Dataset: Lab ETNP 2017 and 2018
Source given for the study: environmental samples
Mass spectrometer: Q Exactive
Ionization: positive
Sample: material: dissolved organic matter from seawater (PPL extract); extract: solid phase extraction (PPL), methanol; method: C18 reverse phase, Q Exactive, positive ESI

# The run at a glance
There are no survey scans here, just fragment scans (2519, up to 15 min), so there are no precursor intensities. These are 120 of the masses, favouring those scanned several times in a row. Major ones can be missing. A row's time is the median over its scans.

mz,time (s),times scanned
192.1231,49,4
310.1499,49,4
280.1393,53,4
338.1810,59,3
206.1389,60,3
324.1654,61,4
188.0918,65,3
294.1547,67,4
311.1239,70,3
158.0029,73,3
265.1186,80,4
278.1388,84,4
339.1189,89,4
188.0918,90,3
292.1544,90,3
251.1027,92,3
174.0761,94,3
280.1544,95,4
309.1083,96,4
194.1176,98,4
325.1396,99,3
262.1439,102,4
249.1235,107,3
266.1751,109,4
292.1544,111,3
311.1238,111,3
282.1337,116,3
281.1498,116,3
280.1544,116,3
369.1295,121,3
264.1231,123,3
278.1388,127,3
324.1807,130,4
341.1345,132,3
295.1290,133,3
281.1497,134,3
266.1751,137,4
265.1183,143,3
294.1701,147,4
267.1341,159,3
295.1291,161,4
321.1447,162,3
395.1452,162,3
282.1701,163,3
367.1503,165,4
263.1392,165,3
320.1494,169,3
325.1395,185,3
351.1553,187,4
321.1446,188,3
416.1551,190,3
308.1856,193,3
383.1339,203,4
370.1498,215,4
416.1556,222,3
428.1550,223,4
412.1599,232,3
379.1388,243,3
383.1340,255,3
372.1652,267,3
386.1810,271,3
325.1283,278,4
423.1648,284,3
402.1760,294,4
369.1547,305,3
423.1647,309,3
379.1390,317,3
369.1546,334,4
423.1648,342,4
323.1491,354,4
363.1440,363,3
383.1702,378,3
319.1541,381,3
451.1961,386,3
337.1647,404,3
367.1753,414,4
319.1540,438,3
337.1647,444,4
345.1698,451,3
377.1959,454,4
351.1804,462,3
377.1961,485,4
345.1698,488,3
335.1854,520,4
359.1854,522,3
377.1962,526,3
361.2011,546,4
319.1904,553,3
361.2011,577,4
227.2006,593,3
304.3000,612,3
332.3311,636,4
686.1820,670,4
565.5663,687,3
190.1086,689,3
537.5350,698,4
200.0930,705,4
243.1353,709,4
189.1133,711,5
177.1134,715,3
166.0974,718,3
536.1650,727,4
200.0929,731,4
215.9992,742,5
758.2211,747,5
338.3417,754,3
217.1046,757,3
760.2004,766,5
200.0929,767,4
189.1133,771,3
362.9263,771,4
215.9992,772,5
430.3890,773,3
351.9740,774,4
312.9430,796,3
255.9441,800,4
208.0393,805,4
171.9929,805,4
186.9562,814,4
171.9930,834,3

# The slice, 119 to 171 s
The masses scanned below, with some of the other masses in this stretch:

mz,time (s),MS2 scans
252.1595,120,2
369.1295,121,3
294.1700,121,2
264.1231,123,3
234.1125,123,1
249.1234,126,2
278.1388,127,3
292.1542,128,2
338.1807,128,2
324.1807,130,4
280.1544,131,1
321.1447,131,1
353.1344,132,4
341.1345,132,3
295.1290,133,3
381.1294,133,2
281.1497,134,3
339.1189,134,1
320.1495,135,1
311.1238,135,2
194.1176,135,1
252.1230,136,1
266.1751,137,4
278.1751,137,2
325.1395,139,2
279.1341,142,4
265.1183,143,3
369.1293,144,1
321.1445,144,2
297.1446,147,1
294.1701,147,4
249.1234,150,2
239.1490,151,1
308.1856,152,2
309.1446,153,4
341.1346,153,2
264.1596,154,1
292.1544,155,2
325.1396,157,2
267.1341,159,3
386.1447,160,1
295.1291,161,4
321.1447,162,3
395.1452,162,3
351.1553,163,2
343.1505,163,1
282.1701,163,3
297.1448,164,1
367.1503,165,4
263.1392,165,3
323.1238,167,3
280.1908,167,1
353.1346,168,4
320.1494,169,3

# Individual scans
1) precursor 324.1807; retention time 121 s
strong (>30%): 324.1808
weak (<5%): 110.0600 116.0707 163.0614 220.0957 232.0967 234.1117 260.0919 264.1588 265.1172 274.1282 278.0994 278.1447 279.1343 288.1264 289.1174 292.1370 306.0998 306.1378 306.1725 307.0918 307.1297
Best ion formula, uncertain: C17H26NO5+. This scan alone may not settle the call.

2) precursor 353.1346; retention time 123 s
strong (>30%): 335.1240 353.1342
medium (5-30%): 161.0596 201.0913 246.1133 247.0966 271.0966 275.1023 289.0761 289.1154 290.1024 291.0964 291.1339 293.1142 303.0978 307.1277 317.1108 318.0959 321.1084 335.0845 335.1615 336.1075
Best ion formula, uncertain: C16H21N2O7+. (p = 0.75).
Peak assignments:
- m/z 161.0596 C10H9O2+
- m/z 201.0913 C13H13O2+
- m/z 246.1133 C14H16NO3+
- m/z 247.0966 C14H15O4+
- m/z 275.1023 C14H15N2O4+
- m/z 289.1154 C12H19NO7+•
- m/z 290.1024 C15H16NO5+
- m/z 291.1339 C15H19N2O4+
- m/z 293.1142 C14H17N2O5+
- m/z 303.0978 C15H15N2O5+
- m/z 321.1084 C15H17N2O6+
- m/z 335.1240 C16H19N2O6+
- m/z 336.1075 C16H18NO7+
- m/z 353.1342 precursor

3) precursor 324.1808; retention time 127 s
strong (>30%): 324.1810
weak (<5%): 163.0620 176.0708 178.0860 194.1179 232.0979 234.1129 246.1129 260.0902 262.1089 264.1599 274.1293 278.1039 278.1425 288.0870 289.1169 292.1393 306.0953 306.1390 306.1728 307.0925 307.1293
Best ion formula, uncertain: C17H26NO5+.

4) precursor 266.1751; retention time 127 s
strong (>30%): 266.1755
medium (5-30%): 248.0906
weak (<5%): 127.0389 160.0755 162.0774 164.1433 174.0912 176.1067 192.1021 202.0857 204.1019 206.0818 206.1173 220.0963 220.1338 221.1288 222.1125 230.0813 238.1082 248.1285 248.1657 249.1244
Best ion formula, uncertain: C15H24NO3+.

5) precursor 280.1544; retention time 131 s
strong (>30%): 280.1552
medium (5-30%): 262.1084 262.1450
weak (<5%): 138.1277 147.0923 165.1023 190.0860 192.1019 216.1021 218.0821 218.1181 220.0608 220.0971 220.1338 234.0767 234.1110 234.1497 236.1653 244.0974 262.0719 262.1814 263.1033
Best ion formula, uncertain: C15H22NO4+.

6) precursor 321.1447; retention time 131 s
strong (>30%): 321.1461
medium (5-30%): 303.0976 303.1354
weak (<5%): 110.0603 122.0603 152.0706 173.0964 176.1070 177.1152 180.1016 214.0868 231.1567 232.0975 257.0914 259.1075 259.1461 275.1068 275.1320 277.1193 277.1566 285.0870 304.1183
The ion is C16H21N2O5+.

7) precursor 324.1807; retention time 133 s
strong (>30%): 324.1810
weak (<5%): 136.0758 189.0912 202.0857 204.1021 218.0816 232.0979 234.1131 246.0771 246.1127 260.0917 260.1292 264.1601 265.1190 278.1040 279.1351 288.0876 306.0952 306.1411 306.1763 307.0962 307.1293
Best ion formula, uncertain: C17H26NO5+. This scan alone may not settle the call.

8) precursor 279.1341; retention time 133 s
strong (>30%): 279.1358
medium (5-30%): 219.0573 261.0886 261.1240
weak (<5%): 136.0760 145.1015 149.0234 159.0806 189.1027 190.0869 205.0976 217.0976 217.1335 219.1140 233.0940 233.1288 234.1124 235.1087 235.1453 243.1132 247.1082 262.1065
The ion is C14H19N2O4+. This scan alone may not settle the call. (p = 0.93).
Peak assignments:
- m/z 136.0760 C8H10NO+
- m/z 145.1015 C11H13+
- m/z 149.0234 C8H5O3+
- m/z 159.0806 C11H11O+
- m/z 189.1027 C11H13N2O+
- m/z 190.0869 C11H12NO2+
- m/z 205.0976 C11H13N2O2+
- m/z 217.0976 C12H13N2O2+
- m/z 217.1335 C13H17N2O+
- m/z 233.1288 C13H17N2O2+
- m/z 234.1124 C13H16NO3+
- m/z 235.1087 C12H15N2O3+
- m/z 243.1132 C14H15N2O2+
- m/z 247.1082 C13H15N2O3+
- m/z 261.1240 C14H17N2O3+
- m/z 279.1358 precursor

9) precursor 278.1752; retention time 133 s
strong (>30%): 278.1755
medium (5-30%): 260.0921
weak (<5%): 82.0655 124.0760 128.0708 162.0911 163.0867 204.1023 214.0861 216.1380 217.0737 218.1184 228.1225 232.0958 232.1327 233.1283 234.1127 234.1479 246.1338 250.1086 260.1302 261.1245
The ion is C16H24NO3+. This scan alone may not settle the call.

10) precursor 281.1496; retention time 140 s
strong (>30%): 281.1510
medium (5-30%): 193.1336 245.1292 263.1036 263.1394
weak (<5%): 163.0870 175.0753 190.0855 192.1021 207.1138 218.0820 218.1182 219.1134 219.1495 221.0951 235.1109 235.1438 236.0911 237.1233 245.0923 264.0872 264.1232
The ion is C14H21N2O4+. (p = 0.97).
Peak assignments:
- m/z 163.0870 C9H11N2O+
- m/z 175.0753 C11H11O2+
- m/z 190.0855 C11H12NO2+
- m/z 192.1021 C11H14NO2+
- m/z 193.1336 C11H17N2O+
- m/z 207.1138 C11H15N2O2+
- m/z 218.0820 C12H12NO3+
- m/z 218.1182 C13H16NO2+
- m/z 219.1134 C12H15N2O2+
- m/z 219.1495 C13H19N2O+
- m/z 235.1438 C13H19N2O2+
- m/z 236.0911 C12H14NO4+
- m/z 237.1233 C12H17N2O3+
- m/z 245.1292 C14H17N2O2+
- m/z 263.1394 C14H19N2O3+
- m/z 264.1232 C14H18NO4+
- m/z 281.1510 precursor

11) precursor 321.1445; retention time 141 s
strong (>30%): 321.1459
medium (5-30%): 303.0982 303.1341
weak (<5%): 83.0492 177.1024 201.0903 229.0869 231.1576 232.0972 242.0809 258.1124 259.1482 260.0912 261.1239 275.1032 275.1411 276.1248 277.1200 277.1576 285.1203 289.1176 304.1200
The ion is C16H21N2O5+. (p = 0.94).
Peak assignments:
- m/z 83.0492 C5H7O+
- m/z 177.1024 C10H13N2O+
- m/z 201.0903 C13H13O2+
- m/z 229.0869 C14H13O3+
- m/z 232.0972 C13H14NO3+
- m/z 242.0809 C14H12NO3+
- m/z 258.1124 C15H16NO3+
- m/z 260.0912 C14H14NO4+
- m/z 261.1239 C14H17N2O3+
- m/z 275.1032 C14H15N2O4+
- m/z 289.1176 C15H17N2O4+
- m/z 303.1341 C16H19N2O4+
- m/z 321.1459 precursor

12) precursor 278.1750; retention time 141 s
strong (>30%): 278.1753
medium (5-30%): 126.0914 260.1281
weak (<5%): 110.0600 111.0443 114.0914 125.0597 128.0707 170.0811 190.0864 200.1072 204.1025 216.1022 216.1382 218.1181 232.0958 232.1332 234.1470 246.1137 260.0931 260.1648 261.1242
The ion is C16H24NO3+. (p = 0.99).
Peak assignments:
- m/z 110.0600 C6H8NO+
- m/z 111.0443 C6H7O2+
- m/z 114.0914 C6H12NO+
- m/z 125.0597 C7H9O2+
- m/z 126.0914 C7H12NO+
- m/z 128.0707 C6H10NO2+
- m/z 170.0811 C8H12NO3+
- m/z 190.0864 C11H12NO2+
- m/z 200.1072 C13H14NO+
- m/z 204.1025 C12H14NO2+
- m/z 216.1022 C13H14NO2+
- m/z 216.1382 C14H18NO+
- m/z 218.1181 C13H16NO2+
- m/z 232.1332 C14H18NO2+
- m/z 260.1648 C16H22NO2+
- m/z 278.1753 precursor

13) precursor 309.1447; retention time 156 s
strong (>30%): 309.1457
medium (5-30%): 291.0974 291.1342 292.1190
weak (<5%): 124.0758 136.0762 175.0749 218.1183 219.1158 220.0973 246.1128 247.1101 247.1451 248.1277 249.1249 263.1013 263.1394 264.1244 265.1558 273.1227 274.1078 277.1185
The ion is C15H21N2O5+. (p = 0.99).
Peak assignments:
- m/z 124.0758 C7H10NO+
- m/z 136.0762 C8H10NO+
- m/z 175.0749 C11H11O2+
- m/z 218.1183 C13H16NO2+
- m/z 220.0973 C12H14NO3+
- m/z 246.1128 C14H16NO3+
- m/z 247.1451 C14H19N2O2+
- m/z 248.1277 C14H18NO3+
- m/z 263.1394 C14H19N2O3+
- m/z 265.1558 C14H21N2O3+
- m/z 273.1227 C15H17N2O3+
- m/z 274.1078 C15H16NO4+
- m/z 277.1185 C14H17N2O4+
- m/z 291.1342 C15H19N2O4+
- m/z 292.1190 C15H18NO5+
- m/z 309.1457 precursor

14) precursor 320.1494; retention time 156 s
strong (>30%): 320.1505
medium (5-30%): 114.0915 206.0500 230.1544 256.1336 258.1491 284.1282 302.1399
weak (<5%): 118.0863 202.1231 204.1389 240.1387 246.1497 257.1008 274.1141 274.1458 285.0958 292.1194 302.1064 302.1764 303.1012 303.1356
Ion C17H22NO5+, likely [M+H]+ of C17H21NO5; structure open. (p = 0.86).
Peak assignments:
- m/z 114.0915 C6H12NO+
- m/z 118.0863 C5H12NO2+
- m/z 202.1231 C13H16NO+
- m/z 204.1389 C13H18NO+
- m/z 230.1544 C15H20NO+
- m/z 240.1387 C16H18NO+
- m/z 246.1497 C15H20NO2+
- m/z 256.1336 C16H18NO2+
- m/z 258.1491 C16H20NO2+
- m/z 284.1282 C17H18NO3+
- m/z 302.1399 C17H20NO4+
- m/z 320.1505 precursor

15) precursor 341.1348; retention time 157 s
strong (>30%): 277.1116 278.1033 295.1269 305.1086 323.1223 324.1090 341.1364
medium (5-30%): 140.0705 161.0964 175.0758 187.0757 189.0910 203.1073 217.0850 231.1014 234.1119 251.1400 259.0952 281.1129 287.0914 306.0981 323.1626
The ion is C15H21N2O7+. This scan alone may not settle the call. (p = 0.90).
Peak assignments:
- m/z 140.0705 C7H10NO2+
- m/z 161.0964 C11H13O+
- m/z 175.0758 C11H11O2+
- m/z 187.0757 C12H11O2+
- m/z 189.0910 C12H13O2+
- m/z 203.1073 C13H15O2+
- m/z 231.1014 C14H15O3+
- m/z 234.1119 C13H16NO3+
- m/z 251.1400 C13H19N2O3+
- m/z 278.1033 C14H16NO5+
- m/z 281.1129 C13H17N2O5+
- m/z 306.0981 C15H16NO6+
- m/z 324.1090 C15H18NO7+
- m/z 341.1364 precursor

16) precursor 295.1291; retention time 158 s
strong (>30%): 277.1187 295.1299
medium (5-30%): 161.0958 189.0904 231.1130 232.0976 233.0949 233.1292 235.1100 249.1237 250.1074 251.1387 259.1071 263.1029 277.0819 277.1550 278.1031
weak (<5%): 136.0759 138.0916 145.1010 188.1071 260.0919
The ion is C14H19N2O5+. (p = 1.00).
Peak assignments:
- m/z 136.0759 C8H10NO+
- m/z 138.0916 C8H12NO+
- m/z 145.1010 C11H13+
- m/z 161.0958 C11H13O+
- m/z 188.1071 C12H14NO+
- m/z 189.0904 C12H13O2+
- m/z 231.1130 C13H15N2O2+
- m/z 232.0976 C13H14NO3+
- m/z 233.1292 C13H17N2O2+
- m/z 249.1237 C13H17N2O3+
- m/z 250.1074 C13H16NO4+
- m/z 251.1387 C13H19N2O3+
- m/z 259.1071 C14H15N2O3+
- m/z 260.0919 C14H14NO4+
- m/z 263.1029 C13H15N2O4+
- m/z 277.1187 C14H17N2O4+
- m/z 278.1031 C14H16NO5+
- m/z 295.1299 precursor

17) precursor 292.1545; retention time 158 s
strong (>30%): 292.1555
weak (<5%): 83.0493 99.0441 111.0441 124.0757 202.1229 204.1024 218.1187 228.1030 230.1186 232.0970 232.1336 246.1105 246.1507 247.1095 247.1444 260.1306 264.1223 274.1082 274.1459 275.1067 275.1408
Ion C16H22NO4+, likely [M+H]+ of C16H21NO4; structure open. (p = 0.78).
Candidates for C16H21NO4 [M+H]+, with the chance of each:
- 4-cyano-4-(3,4-dimethoxyphenyl)-5-methylhexanoic acid, COc1ccc(C(C#N)(CCC(=O)O)C(C)C)cc1OC, p=0.15
- CCN(CC)c1ccc2c(c1)OC(=O)C(CC(=O)O)C2C, p=0.05
- CCOC(=O)c1c(C)nc2c(c1C)C(=O)CC(C)(C)C2O, p=0.04
- other, p=0.76
Peak assignments:
- m/z 83.0493 C5H7O+
- m/z 99.0441 C5H7O2+
- m/z 111.0441 C6H7O2+
- m/z 124.0757 C7H10NO+
- m/z 202.1229 C13H16NO+
- m/z 204.1024 C12H14NO2+
- m/z 218.1187 C13H16NO2+
- m/z 228.1030 C14H14NO2+
- m/z 230.1186 C14H16NO2+
- m/z 232.0970 C13H14NO3+
- m/z 232.1336 C14H18NO2+
- m/z 264.1223 C14H18NO4+
- m/z 292.1555 precursor

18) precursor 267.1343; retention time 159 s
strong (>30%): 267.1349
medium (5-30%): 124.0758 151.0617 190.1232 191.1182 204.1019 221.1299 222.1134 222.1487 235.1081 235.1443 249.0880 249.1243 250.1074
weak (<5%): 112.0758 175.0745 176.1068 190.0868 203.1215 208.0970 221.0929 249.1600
Ion C13H19N2O4+, likely [M+H]+ of C13H18N2O4; structure open. (p = 0.85).
Peak assignments:
- m/z 112.0758 C6H10NO+
- m/z 124.0758 C7H10NO+
- m/z 175.0745 C11H11O2+
- m/z 176.1068 C11H14NO+
- m/z 190.0868 C11H12NO2+
- m/z 190.1232 C12H16NO+
- m/z 191.1182 C11H15N2O+
- m/z 204.1019 C12H14NO2+
- m/z 208.0970 C11H14NO3+
- m/z 221.0929 C11H13N2O3+
- m/z 222.1134 C12H16NO3+
- m/z 235.1081 C12H15N2O3+
- m/z 249.1243 C13H17N2O3+
- m/z 250.1074 C13H16NO4+
- m/z 267.1349 precursor

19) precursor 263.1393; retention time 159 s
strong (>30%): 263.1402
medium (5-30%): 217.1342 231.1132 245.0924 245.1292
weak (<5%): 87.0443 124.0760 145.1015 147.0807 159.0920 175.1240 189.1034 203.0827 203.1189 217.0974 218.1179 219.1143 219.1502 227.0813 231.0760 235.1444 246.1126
The ion is C14H19N2O3+. (p = 0.99).
Peak assignments:
- m/z 87.0443 C4H7O2+
- m/z 124.0760 C7H10NO+
- m/z 147.0807 C10H11O+
- m/z 159.0920 C10H11N2+
- m/z 175.1240 C11H15N2+
- m/z 203.1189 C12H15N2O+
- m/z 217.0974 C12H13N2O2+
- m/z 217.1342 C13H17N2O+
- m/z 218.1179 C13H16NO2+
- m/z 219.1502 C13H19N2O+
- m/z 231.1132 C13H15N2O2+
- m/z 235.1444 C13H19N2O2+
- m/z 245.1292 C14H17N2O2+
- m/z 246.1126 C14H16NO3+
- m/z 263.1402 precursor

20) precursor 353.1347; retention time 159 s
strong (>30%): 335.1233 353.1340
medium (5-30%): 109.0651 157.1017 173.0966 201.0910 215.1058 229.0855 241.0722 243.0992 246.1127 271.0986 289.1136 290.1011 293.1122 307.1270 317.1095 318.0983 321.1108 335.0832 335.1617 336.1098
Best ion formula, uncertain: C16H21N2O7+. This scan alone may not settle the call. (p = 0.86).
Peak assignments:
- m/z 109.0651 C7H9O+
- m/z 157.1017 C12H13+
- m/z 173.0966 C12H13O+
- m/z 201.0910 C13H13O2+
- m/z 215.1058 C14H15O2+
- m/z 229.0855 C14H13O3+
- m/z 246.1127 C14H16NO3+
- m/z 318.0983 C16H16NO6+
- m/z 335.1233 C16H19N2O6+
- m/z 353.1340 precursor

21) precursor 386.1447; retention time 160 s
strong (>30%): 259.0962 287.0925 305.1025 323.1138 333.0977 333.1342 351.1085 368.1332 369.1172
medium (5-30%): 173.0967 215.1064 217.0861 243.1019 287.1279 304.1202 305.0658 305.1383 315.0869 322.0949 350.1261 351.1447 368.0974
The ion is C17H24NO9+. (p = 1.00).
Peak assignments:
- m/z 173.0967 C12H13O+
- m/z 215.1064 C14H15O2+
- m/z 217.0861 C13H13O3+
- m/z 243.1019 C15H15O3+
- m/z 259.0962 C15H15O4+
- m/z 287.0925 C16H15O5+
- m/z 305.0658 C15H13O7+
- m/z 305.1025 C16H17O6+
- m/z 315.0869 C17H15O6+
- m/z 323.1138 C16H19O7+
- m/z 333.0977 C17H17O7+
- m/z 351.1085 C17H19O8+
- m/z 368.1332 C17H22NO8+
- m/z 369.1172 C17H21O9+

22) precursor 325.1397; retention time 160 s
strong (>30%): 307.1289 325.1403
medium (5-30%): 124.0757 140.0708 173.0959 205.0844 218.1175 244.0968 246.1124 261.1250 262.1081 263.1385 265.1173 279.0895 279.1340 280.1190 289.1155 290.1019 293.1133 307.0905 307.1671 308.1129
The ion is C15H21N2O6+. (p = 0.99).
Peak assignments:
- m/z 124.0757 C7H10NO+
- m/z 140.0708 C7H10NO2+
- m/z 173.0959 C12H13O+
- m/z 218.1175 C13H16NO2+
- m/z 244.0968 C14H14NO3+
- m/z 246.1124 C14H16NO3+
- m/z 262.1081 C14H16NO4+
- m/z 263.1385 C14H19N2O3+
- m/z 279.1340 C14H19N2O4+
- m/z 280.1190 C14H18NO5+
- m/z 290.1019 C15H16NO5+
- m/z 293.1133 C14H17N2O5+
- m/z 307.1289 C15H19N2O5+
- m/z 308.1129 C15H18NO6+
- m/z 325.1403 precursor

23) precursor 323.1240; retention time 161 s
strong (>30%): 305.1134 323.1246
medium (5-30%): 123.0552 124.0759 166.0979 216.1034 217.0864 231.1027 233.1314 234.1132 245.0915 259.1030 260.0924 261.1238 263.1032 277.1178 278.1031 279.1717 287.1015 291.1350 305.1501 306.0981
The ion is C15H19N2O6+. (p = 0.99).
Peak assignments:
- m/z 123.0552 C6H7N2O+
- m/z 124.0759 C7H10NO+
- m/z 217.0864 C13H13O3+
- m/z 231.1027 C14H15O3+
- m/z 234.1132 C13H16NO3+
- m/z 245.0915 C13H13N2O3+
- m/z 260.0924 C14H14NO4+
- m/z 261.1238 C14H17N2O3+
- m/z 263.1032 C13H15N2O4+
- m/z 277.1178 C14H17N2O4+
- m/z 278.1031 C14H16NO5+
- m/z 305.1134 C15H17N2O5+
- m/z 306.0981 C15H16NO6+
- m/z 323.1246 precursor

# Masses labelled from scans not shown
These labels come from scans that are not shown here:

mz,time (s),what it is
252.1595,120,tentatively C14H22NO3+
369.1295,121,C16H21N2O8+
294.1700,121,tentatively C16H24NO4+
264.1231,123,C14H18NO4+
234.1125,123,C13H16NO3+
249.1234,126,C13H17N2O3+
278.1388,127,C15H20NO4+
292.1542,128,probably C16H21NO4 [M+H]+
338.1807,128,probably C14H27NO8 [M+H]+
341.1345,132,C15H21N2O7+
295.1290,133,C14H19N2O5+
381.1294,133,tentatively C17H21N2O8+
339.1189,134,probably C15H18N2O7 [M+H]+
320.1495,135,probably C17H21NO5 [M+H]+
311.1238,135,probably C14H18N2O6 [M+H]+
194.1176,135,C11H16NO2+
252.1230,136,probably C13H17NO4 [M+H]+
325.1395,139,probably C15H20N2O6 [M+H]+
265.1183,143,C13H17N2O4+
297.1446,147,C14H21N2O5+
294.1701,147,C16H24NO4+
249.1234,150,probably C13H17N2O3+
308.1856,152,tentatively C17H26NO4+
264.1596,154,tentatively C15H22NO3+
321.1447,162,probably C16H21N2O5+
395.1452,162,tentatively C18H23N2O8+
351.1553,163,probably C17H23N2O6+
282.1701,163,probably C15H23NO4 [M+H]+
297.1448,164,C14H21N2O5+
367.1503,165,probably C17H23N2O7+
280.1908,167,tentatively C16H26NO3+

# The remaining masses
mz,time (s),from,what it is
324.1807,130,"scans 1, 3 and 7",tentatively C17H26NO5+
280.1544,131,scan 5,tentatively C15H22NO4+
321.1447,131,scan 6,probably C16H21N2O5+
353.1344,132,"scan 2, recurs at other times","tentatively C16H21N2O7+ (perhaps background, or a peak's tail)"
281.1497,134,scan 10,C14H21N2O4+
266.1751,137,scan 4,tentatively C15H24NO3+
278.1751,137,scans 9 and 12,probably C16H24NO3+
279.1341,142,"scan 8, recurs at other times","probably C14H19N2O4+ (perhaps background, or a peak's tail)"
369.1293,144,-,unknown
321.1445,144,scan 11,C16H21N2O5+
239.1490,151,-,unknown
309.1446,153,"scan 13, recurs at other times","C15H21N2O5+ (perhaps background, or a peak's tail)"
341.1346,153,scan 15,probably C15H21N2O7+
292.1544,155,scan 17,probably C16H21NO4 [M+H]+
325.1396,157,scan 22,C15H21N2O6+
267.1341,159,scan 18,probably C13H18N2O4 [M+H]+
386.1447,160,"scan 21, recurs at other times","C17H24NO9+ (perhaps background, or a peak's tail)"
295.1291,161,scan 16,C14H19N2O5+
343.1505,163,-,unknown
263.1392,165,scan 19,C14H19N2O3+
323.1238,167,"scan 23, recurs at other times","C15H19N2O6+ (perhaps background, or a peak's tail)"
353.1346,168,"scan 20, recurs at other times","tentatively C16H21N2O7+ (perhaps background, or a peak's tail)"
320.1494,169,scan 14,probably C17H21NO5 [M+H]+